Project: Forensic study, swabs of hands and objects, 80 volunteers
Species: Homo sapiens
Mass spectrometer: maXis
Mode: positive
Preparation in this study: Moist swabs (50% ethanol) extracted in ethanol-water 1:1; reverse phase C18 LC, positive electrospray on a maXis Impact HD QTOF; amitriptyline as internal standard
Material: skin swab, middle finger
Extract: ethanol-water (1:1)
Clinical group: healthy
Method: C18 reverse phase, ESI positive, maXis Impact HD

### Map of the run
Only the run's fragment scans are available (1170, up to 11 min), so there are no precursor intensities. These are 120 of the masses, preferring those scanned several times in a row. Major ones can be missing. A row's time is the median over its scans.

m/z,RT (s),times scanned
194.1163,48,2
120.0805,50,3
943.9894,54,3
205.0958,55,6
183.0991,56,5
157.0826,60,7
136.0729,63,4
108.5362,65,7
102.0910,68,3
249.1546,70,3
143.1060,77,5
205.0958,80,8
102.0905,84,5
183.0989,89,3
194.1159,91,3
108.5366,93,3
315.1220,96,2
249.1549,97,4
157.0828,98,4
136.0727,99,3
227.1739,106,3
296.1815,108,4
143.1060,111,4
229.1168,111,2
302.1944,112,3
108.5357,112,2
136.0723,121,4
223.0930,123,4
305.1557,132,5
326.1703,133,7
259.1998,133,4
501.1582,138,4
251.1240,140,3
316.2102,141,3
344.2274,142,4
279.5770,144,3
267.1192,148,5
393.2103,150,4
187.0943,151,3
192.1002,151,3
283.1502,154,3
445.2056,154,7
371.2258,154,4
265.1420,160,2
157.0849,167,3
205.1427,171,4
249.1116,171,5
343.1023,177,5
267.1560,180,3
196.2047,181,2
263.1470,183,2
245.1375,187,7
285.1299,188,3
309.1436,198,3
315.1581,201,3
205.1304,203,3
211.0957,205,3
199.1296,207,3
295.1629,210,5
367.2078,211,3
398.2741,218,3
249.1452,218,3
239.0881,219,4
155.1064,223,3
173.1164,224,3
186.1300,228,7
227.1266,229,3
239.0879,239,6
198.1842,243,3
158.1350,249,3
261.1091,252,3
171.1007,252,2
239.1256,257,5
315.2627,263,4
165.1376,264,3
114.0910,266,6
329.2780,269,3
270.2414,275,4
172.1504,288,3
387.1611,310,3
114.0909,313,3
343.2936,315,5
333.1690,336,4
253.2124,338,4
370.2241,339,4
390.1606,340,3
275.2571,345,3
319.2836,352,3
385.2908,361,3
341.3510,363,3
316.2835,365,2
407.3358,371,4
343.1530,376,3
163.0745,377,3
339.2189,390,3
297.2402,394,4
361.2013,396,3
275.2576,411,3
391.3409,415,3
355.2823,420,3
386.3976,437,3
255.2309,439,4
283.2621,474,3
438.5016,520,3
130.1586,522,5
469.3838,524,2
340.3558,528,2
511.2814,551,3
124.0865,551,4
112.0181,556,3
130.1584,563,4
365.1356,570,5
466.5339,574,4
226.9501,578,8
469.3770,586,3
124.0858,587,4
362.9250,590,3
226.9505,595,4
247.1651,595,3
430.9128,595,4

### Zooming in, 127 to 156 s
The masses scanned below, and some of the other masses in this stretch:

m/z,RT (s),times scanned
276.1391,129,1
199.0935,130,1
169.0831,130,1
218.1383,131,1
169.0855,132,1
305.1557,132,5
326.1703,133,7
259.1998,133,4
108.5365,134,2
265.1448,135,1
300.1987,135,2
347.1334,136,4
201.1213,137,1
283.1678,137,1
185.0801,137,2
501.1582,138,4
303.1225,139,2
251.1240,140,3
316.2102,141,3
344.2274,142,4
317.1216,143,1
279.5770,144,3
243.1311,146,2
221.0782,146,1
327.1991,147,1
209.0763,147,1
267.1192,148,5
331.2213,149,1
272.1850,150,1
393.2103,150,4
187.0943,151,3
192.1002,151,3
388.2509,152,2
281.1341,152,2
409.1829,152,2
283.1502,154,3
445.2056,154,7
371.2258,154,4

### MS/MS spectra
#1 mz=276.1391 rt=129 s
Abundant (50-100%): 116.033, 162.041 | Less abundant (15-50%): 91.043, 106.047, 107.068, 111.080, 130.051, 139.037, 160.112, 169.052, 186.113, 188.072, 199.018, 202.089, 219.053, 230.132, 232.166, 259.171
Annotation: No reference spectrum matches. Formula: undetermined.

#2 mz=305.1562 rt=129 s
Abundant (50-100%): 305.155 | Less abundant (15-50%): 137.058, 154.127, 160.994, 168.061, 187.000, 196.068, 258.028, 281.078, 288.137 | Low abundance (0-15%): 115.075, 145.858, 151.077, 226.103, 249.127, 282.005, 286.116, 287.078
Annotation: Ion formula probably C12H26NaO7+. This ion alone may not settle the call. Some main peaks are unassigned, so the spectrum may be mixed.

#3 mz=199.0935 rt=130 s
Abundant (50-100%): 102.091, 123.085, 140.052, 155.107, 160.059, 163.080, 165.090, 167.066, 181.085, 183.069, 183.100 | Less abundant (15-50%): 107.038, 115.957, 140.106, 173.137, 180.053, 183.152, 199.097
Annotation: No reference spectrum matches. Formula: undetermined.

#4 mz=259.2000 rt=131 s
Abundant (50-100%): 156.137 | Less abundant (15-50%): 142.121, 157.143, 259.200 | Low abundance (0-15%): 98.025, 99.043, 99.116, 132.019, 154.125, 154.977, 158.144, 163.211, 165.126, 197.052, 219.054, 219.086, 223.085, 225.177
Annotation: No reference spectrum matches. Candidate ion formulas, none certain: C13H27N2O3+, score 0.20. Small ions: 99.116 C7H15+.

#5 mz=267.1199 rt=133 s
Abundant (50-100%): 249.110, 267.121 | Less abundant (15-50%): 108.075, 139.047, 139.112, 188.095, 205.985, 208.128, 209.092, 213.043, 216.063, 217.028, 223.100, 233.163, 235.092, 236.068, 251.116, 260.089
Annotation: Ion formula probably C14H19O5+. The call may need more than this one scan. Some main peaks are unassigned, so the spectrum may be mixed.

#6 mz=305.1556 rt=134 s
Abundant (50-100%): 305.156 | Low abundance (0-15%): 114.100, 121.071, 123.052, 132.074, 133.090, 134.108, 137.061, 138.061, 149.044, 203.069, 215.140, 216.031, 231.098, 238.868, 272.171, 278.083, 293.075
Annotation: Composition C12H26NaO7+; not identified further. This ion alone may not settle the call.

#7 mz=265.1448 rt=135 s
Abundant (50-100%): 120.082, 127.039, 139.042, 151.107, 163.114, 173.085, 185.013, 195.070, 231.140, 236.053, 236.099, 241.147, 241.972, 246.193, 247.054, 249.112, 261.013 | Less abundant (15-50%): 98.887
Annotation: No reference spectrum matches. Formula: undetermined. Small ions: 127.039 C6H7O3+.

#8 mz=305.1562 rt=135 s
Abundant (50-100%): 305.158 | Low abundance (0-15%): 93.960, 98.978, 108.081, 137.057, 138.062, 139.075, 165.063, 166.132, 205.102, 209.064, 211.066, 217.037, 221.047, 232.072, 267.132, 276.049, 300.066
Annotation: Ion formula probably C12H26NaO7+. This ion alone may not settle the call.

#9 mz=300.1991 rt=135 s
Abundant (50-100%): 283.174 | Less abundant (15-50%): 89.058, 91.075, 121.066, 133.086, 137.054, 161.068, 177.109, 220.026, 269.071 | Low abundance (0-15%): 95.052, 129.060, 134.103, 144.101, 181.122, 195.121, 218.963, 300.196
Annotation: Ion formula probably C12H30NO7+. This scan alone may not settle the call.

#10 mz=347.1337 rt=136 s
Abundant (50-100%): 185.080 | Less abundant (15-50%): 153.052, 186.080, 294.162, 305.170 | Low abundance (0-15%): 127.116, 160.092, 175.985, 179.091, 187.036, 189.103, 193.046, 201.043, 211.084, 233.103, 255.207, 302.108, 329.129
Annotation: Ion formula probably C15H23O9+. This scan alone may not settle the call. Some main peaks are unassigned, so the spectrum may be mixed.

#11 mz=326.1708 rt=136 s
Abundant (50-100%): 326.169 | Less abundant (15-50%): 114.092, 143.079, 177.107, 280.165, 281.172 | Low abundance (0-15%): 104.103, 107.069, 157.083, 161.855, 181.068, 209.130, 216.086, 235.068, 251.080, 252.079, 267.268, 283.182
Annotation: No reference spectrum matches. Formula: undetermined. Neutral losses: CH2O2 to 280.165. Small ions: 114.092 C6H12NO+, 107.069 C4H11O3+.

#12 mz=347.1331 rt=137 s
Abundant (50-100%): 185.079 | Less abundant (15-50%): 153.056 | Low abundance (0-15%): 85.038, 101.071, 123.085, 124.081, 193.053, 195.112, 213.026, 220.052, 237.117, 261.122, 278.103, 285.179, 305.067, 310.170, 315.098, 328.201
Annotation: Composition C15H23O9+; not identified further. This scan alone may not settle the call.

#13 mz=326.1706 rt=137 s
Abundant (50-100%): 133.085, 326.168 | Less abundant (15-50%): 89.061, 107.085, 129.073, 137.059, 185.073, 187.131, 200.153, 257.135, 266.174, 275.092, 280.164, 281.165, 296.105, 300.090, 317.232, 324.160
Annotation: Ion formula probably C15H24N3O5+. The call may need more than this one scan.

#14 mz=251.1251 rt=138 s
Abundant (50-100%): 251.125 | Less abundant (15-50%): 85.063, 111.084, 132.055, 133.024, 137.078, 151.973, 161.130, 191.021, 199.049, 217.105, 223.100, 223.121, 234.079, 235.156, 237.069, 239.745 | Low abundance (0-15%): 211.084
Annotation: Ion formula probably C12H20NaO4+. This ion alone may not settle the call. Some main peaks are unassigned, so the spectrum may be mixed.

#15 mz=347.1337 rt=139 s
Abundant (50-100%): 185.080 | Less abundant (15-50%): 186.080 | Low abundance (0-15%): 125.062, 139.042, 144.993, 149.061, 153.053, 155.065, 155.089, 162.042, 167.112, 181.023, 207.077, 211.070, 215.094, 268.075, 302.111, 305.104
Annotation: Ion C15H23O9+, likely [M+H]+ of C15H22O9; structure open. This scan alone may not settle the call.
Peak assignments: 153.053 = C8H9O3+; 185.080 = C9H13O4+

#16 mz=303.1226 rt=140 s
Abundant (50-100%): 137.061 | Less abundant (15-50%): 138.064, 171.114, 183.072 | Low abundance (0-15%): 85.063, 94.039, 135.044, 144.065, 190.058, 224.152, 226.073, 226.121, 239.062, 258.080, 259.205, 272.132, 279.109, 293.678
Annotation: Ion formula probably C17H19O5+. Some main peaks are unassigned, so the spectrum may be mixed.

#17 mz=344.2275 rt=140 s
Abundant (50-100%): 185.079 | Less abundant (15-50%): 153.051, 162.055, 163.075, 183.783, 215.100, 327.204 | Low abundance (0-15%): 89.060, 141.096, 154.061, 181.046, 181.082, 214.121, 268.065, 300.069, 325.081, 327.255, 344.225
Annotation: Ion formula probably C14H34NO8+. This scan alone may not settle the call.

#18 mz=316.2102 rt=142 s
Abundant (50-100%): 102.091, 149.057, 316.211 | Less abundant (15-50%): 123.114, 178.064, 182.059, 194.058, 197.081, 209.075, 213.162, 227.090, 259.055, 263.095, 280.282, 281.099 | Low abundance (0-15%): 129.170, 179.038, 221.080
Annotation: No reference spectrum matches. Formula: undetermined. Small ions: 102.091 C5H12NO+.

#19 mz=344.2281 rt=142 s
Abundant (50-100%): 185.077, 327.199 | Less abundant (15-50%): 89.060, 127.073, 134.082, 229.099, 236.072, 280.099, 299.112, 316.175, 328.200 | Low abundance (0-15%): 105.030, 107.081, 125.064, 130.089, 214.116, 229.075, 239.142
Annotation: Ion formula probably C14H34NO8+. The call may need more than this one scan. Some main peaks are unassigned, so the spectrum may be mixed.

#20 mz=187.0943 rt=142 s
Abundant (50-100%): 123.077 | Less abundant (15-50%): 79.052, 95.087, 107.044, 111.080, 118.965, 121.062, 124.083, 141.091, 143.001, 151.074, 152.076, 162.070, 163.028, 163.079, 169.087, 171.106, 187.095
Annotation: Ion formula probably C9H15O4+. This scan alone may not settle the call. Some main peaks are unassigned, so the spectrum may be mixed.

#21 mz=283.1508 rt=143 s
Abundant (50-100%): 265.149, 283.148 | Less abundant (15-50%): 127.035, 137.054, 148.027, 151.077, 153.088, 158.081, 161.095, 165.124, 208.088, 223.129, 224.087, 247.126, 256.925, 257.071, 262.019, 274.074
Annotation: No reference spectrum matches. Formula: undetermined. Neutral losses: C2H4O2 to 223.129.

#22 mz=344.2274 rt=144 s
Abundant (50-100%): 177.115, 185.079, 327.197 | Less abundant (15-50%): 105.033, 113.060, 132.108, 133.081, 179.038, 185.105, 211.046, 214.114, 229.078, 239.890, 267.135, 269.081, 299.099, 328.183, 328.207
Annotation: Ion formula probably C14H34NO8+. This scan alone may not settle the call. Some main peaks are unassigned, so the spectrum may be mixed.

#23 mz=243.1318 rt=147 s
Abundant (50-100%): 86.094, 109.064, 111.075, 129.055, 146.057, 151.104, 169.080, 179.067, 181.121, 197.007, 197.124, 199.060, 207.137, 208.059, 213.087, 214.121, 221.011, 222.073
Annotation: Composition C11H19N2O4+; not identified further. This scan alone may not settle the call. Some main peaks are unassigned, so the spectrum may be mixed.

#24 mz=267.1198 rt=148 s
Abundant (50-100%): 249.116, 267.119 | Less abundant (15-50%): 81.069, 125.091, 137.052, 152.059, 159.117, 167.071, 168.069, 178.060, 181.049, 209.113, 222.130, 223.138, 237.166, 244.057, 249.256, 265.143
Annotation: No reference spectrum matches. Formula: undetermined.

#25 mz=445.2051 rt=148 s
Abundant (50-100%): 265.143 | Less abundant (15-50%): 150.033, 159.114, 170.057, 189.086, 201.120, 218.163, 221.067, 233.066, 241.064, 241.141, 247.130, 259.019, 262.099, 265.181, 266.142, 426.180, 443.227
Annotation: Ion formula probably C21H33O10+. This scan alone may not settle the call. Some main peaks are unassigned, so the spectrum may be mixed.

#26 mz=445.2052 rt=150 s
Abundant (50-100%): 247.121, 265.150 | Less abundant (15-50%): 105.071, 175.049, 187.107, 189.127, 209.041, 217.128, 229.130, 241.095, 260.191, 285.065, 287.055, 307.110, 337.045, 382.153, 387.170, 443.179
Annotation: Ion formula probably C21H33O10+. This scan alone may not settle the call. Some main peaks are unassigned, so the spectrum may be mixed.

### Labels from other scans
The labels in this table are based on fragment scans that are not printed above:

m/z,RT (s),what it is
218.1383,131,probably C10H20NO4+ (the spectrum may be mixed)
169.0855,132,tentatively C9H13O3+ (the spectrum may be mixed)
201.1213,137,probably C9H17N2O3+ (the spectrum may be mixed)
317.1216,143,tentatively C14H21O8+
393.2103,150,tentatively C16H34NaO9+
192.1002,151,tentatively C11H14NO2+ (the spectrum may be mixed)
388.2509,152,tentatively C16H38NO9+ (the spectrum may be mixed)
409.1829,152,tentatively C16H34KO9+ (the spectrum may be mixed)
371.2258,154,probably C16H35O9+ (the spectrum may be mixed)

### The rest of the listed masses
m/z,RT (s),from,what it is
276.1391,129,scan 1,unknown
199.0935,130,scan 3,unknown
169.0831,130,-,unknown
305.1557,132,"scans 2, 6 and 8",tentatively C12H26NaO7+ (the spectrum may be mixed)
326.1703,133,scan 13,tentatively C15H24N3O5+
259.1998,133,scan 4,unknown
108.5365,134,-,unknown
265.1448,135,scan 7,unknown
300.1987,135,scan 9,tentatively C12H30NO7+
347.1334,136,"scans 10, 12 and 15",probably C15H22O9 [M+H]+
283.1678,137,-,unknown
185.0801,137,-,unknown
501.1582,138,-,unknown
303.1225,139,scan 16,tentatively C17H19O5+ (the spectrum may be mixed)
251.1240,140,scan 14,tentatively C12H20NaO4+ (the spectrum may be mixed)
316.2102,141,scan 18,unknown
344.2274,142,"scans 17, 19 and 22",tentatively C14H34NO8+
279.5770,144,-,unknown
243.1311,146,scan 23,probably C11H19N2O4+ (the spectrum may be mixed)
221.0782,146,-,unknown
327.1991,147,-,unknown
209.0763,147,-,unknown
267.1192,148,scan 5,tentatively C14H19O5+ (the spectrum may be mixed)
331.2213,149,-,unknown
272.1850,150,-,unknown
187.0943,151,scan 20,tentatively C9H15O4+ (the spectrum may be mixed)
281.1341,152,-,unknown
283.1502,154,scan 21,unknown
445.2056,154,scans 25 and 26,tentatively C21H33O10+ (the spectrum may be mixed)